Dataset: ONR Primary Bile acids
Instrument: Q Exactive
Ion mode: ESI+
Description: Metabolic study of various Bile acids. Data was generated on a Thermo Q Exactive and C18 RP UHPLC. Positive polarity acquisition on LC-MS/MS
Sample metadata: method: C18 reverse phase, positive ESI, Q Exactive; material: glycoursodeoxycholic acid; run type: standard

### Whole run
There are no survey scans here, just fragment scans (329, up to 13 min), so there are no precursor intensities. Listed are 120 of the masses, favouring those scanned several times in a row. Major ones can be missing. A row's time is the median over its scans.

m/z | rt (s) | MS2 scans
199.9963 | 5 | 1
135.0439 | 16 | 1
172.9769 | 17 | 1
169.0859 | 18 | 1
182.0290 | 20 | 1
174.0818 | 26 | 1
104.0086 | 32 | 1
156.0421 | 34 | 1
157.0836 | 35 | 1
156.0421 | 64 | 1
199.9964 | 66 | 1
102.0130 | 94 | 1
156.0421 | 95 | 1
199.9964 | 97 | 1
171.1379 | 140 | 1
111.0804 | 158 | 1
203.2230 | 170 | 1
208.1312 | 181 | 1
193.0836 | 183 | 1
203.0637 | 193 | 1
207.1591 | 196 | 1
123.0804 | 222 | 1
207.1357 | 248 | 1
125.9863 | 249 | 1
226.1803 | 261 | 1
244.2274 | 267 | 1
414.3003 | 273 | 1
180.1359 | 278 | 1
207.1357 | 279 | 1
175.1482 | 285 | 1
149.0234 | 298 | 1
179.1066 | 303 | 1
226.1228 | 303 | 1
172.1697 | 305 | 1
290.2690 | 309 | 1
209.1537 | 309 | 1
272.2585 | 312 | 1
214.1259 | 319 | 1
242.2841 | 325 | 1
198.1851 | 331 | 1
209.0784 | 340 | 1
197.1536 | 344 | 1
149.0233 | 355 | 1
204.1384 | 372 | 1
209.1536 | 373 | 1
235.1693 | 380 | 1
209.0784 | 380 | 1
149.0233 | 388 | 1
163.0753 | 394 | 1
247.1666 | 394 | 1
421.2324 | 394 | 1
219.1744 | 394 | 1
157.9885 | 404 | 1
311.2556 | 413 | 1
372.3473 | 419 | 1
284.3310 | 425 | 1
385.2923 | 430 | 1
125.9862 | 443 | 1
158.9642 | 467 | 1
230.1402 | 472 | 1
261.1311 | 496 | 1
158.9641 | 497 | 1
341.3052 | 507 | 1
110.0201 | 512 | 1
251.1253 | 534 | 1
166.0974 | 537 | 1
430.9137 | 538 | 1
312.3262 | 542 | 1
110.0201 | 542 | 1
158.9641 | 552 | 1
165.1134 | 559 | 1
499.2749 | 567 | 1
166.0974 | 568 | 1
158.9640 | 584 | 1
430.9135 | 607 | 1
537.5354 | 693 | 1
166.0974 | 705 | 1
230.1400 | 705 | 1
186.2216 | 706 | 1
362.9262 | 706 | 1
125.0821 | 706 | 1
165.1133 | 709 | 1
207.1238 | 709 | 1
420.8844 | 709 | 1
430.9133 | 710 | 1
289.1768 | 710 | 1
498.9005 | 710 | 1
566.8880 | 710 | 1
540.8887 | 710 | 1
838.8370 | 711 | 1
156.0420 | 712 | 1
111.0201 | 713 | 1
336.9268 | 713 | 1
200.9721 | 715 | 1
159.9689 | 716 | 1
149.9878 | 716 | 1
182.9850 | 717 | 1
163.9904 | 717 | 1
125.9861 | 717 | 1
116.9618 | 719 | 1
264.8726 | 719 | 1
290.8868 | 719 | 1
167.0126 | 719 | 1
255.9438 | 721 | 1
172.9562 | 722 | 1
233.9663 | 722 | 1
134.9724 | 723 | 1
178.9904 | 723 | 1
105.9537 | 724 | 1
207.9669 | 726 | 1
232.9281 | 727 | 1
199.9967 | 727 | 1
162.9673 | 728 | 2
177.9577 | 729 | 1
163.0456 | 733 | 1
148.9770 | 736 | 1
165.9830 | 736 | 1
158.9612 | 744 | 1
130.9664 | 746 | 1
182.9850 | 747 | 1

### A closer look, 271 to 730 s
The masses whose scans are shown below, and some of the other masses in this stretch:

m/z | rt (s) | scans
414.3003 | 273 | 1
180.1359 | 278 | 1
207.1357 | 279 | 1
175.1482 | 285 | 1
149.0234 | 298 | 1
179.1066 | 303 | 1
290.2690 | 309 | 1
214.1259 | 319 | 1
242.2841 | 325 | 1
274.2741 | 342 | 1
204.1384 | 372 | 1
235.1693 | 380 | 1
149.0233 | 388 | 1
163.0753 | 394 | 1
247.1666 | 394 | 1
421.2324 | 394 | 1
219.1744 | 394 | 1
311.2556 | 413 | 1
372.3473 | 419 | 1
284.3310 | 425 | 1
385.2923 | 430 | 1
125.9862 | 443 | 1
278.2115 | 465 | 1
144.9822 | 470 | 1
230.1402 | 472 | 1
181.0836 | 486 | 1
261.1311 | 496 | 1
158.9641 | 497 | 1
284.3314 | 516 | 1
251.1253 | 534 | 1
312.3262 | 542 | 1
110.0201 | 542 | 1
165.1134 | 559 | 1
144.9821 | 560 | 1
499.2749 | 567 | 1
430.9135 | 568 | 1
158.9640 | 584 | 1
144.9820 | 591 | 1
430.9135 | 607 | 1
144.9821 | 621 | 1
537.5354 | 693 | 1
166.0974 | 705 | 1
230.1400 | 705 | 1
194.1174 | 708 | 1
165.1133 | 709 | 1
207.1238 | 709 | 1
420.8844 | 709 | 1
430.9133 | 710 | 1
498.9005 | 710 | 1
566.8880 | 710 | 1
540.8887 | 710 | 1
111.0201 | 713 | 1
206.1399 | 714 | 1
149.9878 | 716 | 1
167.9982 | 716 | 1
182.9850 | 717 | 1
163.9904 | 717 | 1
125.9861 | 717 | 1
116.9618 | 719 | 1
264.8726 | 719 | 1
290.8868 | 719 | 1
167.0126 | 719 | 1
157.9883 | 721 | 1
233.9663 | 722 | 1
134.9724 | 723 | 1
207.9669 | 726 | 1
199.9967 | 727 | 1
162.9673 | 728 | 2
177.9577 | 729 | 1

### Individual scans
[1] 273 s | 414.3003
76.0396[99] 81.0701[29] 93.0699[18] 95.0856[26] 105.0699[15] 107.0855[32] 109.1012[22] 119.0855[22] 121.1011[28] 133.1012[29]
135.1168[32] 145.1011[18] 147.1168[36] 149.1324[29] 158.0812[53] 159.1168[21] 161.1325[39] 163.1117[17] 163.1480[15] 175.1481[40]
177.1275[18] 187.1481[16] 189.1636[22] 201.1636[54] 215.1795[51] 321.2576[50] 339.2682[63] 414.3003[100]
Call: The ion is C26H40NO3+. Likely class: Steroids and steroid derivatives.
Peak formulas, by exact mass: 76.0396 = C2H6NO2+ | 81.0701 = C6H9+ | 93.0699 = C7H9+ | 95.0856 = C7H11+ | 105.0699 = C8H9+ | 107.0855 = C8H11+ | 109.1012 = C8H13+ | 119.0855 = C9H11+ | 121.1011 = C9H13+ | 133.1012 = C10H13+ | 135.1168 = C10H15+ | 145.1011 = C11H13+ | 147.1168 = C11H15+ | 149.1324 = C11H17+ | 158.0812 = C7H12NO3+ | 159.1168 = C12H15+ | 161.1325 = C12H17+ | 163.1117 = C11H15O+ | 163.1480 = C12H19+ | 175.1481 = C13H19+ | 177.1275 = C12H17O+ | 187.1481 = C14H19+ | 189.1636 = C14H21+ | 201.1636 = C15H21+ | 215.1795 = C16H23+ | 321.2576 = C24H33+ | 339.2682 = C24H35O+ | 414.3003 = C26H40NO3+ (precursor)

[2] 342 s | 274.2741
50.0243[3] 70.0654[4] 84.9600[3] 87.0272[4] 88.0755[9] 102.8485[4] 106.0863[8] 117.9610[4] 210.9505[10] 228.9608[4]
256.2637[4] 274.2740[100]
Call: The ion is C16H36NO2+.

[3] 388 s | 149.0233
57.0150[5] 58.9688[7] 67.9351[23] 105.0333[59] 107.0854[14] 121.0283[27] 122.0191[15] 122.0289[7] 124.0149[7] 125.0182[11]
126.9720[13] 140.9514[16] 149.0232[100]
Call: The ion is C8H5O3+.

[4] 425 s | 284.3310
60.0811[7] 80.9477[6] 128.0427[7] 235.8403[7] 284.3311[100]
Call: The ion is C19H42N+.

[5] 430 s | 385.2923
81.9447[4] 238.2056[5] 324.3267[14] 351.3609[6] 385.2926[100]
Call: The ion is C20H42NaO5+. Another ion of the same compound would help confirm this.

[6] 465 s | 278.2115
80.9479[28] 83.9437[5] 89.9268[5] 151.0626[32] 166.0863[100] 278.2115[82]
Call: [M+H]+ of C17H27NO2, probably 2-Ethylhexyl 4-(dimethylamino)benzoate, CCCCC(CC)COC(=O)c1ccc(N(C)C)cc1. Likely class: Benzene and substituted derivatives.
Candidates for C17H27NO2 [M+H]+, with the chance of each: 2-Ethylhexyl 4-(dimethylamino)benzoate, CCCCC(CC)COC(=O)c1ccc(N(C)C)cc1 (0.80) | octyl 4-(dimethylamino)benzoate, CCCCCCCCOC(=O)c1ccc(N(C)C)cc1 (0.09) | octan-2-yl 4-(dimethylamino)benzoate, CCCCCCC(C)OC(=O)c1ccc(N(C)C)cc1 (0.04) | none of these (0.07)
Peak formulas, by exact mass: 151.0626 = C8H9NO2+• | 166.0863 = C9H12NO2+ (piece *OC(=O)c1ccc(N(C)C)cc1) | 278.2115 = C17H28NO2+ (precursor)

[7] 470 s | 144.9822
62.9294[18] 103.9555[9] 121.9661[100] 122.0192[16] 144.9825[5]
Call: Reads as inorganic or metal-containing ion.

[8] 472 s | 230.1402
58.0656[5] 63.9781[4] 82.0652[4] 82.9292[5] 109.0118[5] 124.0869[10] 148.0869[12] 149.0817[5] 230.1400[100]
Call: Ion formula probably C12H16N5+. A better scan would help confirm this.
Peak formulas, by exact mass: 58.0656 = C3H8N+ | 82.0652 = C5H8N+ | 124.0869 = C6H10N3+ | 148.0869 = C8H10N3+ | 149.0817 = C7H9N4+ | 230.1400 = C12H16N5+ (precursor)

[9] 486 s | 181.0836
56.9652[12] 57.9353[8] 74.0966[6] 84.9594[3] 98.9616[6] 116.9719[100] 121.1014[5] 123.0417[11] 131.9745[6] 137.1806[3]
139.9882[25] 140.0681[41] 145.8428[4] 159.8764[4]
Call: Ion formula probably C8H14NaO3+. This spectrum alone may not be enough to confirm it. Some main peaks are unassigned, so the spectrum may be mixed.

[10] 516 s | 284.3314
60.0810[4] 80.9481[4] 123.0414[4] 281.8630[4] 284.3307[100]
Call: The ion is C19H42N+.

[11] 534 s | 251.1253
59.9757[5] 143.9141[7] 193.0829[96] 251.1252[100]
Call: Ion formula probably C12H20NaO4+.
Peak formulas, by exact mass: 193.0829 = C9H14NaO3+ | 251.1252 = C12H20NaO4+ (precursor)

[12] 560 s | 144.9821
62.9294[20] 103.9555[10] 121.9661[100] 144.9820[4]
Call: Reads as inorganic or metal-containing ion.

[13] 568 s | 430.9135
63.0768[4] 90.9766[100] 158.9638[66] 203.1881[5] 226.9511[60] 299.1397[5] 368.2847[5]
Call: Reads as salt cluster ion.

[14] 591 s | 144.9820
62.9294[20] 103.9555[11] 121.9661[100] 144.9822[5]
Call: Reads as inorganic or metal-containing ion.

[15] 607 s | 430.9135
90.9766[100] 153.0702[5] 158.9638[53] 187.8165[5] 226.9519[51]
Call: Reads as salt cluster ion.

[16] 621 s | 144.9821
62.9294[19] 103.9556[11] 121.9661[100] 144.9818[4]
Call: Reads as inorganic or metal-containing ion.

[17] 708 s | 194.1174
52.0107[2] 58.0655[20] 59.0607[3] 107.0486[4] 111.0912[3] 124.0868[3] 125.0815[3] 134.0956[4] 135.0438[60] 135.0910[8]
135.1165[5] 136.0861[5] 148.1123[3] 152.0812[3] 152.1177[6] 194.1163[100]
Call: The ion is C11H16NO2+. A better scan would help confirm this.
Candidates for C11H16NO2 [M]+, with the chance of each: (4-carboxyphenyl)methyl-trimethylazanium, C[N+](C)(C)Cc1ccc(C(=O)O)cc1 (0.34) | none of these (0.66)
Peak formulas, by exact mass: 58.0655 = C3H8N+ | 107.0486 = C7H7O+ | 134.0956 = C9H12N+ | 135.0438 = C8H7O2+ | 135.1165 = C10H15+ | 148.1123 = C10H14N+ | 194.1163 = C11H16NO2+ (precursor)

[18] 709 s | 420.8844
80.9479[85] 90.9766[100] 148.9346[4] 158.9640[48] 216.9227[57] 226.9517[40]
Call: Reads as inorganic or metal-containing ion.

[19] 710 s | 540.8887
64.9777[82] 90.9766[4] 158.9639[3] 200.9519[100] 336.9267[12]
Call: Reads as inorganic or metal-containing ion.

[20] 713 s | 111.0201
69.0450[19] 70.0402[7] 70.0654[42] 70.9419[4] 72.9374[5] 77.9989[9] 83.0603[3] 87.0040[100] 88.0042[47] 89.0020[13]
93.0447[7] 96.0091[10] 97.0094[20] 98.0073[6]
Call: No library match. Formula: undetermined.

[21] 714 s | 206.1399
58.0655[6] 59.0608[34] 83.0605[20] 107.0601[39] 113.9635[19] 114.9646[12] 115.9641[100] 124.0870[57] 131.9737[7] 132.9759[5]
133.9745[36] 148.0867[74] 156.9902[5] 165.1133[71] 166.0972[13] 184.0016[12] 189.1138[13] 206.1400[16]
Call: The ion is C10H16N5+.
Peak formulas, by exact mass: 58.0655 = C3H8N+ | 59.0608 = C2H7N2+ | 83.0605 = C4H7N2+ | 107.0601 = C6H7N2+ | 124.0870 = C6H10N3+ | 148.0867 = C8H10N3+ | 165.1133 = C8H13N4+ | 189.1138 = C10H13N4+ | 206.1400 = C10H16N5+ (precursor)

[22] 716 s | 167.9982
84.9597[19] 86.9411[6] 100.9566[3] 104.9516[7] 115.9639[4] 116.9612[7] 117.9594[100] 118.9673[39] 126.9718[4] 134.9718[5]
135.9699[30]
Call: Reads as inorganic or metal-containing ion.

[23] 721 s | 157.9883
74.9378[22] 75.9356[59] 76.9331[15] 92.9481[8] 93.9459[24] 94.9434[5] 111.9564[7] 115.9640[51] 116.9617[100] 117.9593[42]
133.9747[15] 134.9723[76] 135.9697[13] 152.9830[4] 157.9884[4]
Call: Reads as inorganic or metal-containing ion.

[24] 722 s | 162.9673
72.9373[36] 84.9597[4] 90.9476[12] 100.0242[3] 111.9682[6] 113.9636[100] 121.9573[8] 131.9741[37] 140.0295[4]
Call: Reads as inorganic or metal-containing ion.

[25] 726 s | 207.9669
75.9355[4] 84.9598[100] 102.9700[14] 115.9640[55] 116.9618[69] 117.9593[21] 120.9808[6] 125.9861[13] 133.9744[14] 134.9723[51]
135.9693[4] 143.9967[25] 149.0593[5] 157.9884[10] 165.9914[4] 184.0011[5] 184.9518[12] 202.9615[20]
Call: Reads as inorganic or metal-containing ion.

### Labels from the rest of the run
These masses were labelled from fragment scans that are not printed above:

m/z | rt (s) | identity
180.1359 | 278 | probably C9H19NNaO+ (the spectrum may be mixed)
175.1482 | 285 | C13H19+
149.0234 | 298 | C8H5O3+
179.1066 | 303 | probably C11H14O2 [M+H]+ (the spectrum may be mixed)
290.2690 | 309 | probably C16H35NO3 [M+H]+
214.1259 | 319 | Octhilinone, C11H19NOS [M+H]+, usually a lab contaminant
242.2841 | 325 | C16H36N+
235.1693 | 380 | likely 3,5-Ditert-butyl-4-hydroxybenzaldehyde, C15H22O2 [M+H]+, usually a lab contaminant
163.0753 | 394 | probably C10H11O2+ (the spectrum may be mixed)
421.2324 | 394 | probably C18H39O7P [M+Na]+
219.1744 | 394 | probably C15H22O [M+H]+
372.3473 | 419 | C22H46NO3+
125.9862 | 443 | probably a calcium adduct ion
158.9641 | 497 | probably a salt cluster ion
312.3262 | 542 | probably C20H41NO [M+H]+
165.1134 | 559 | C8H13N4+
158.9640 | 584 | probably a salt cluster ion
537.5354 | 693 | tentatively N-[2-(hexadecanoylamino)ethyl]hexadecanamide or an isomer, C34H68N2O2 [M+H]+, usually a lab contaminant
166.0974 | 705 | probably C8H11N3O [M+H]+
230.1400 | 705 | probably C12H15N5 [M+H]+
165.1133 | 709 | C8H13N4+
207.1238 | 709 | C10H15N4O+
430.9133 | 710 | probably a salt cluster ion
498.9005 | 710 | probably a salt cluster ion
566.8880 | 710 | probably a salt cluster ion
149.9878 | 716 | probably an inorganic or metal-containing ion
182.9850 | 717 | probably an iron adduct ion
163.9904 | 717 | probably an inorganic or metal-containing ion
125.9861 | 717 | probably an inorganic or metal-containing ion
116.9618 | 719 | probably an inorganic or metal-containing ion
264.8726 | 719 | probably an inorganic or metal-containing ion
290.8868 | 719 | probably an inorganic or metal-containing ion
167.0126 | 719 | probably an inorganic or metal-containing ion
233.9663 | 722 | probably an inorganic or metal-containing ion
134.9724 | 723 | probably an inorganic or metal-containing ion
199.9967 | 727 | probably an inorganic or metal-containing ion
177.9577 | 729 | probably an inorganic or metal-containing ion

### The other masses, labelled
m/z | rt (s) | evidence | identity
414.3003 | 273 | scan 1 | C26H40NO3+
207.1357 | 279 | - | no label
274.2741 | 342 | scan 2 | probably C16H36NO2+
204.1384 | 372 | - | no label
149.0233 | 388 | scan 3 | probably C8H5O3+
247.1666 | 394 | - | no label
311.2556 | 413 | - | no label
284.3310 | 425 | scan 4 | probably C19H42N+
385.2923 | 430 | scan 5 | probably C20H42NaO5+
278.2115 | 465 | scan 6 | likely 2-Ethylhexyl 4-(dimethylamino)benzoate, C17H27NO2 [M+H]+
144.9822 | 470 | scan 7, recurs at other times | probably an inorganic or metal-containing ion (perhaps background, or a peak's tail)
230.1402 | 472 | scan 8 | tentatively C12H16N5+
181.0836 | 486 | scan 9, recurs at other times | tentatively C8H14NaO3+ (the spectrum may be mixed) (perhaps background, or a peak's tail)
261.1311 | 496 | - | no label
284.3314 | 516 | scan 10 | probably C19H42N+
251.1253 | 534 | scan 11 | tentatively C12H20NaO4+
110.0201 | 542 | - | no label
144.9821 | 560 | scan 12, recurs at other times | probably an inorganic or metal-containing ion (perhaps background, or a peak's tail)
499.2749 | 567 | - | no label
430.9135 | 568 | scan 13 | probably a salt cluster ion
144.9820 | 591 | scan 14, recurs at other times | probably an inorganic or metal-containing ion (perhaps background, or a peak's tail)
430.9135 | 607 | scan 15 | probably a salt cluster ion
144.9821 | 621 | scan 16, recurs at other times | probably an inorganic or metal-containing ion (perhaps background, or a peak's tail)
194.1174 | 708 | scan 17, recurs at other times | probably C11H16NO2+ (perhaps background, or a peak's tail)
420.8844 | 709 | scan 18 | probably an inorganic or metal-containing ion
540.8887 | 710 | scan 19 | probably an inorganic or metal-containing ion
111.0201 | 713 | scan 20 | no label
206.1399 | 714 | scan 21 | C10H16N5+
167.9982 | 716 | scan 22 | probably an inorganic or metal-containing ion
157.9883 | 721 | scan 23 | probably an inorganic or metal-containing ion
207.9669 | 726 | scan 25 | probably an inorganic or metal-containing ion
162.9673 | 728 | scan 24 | probably an inorganic or metal-containing ion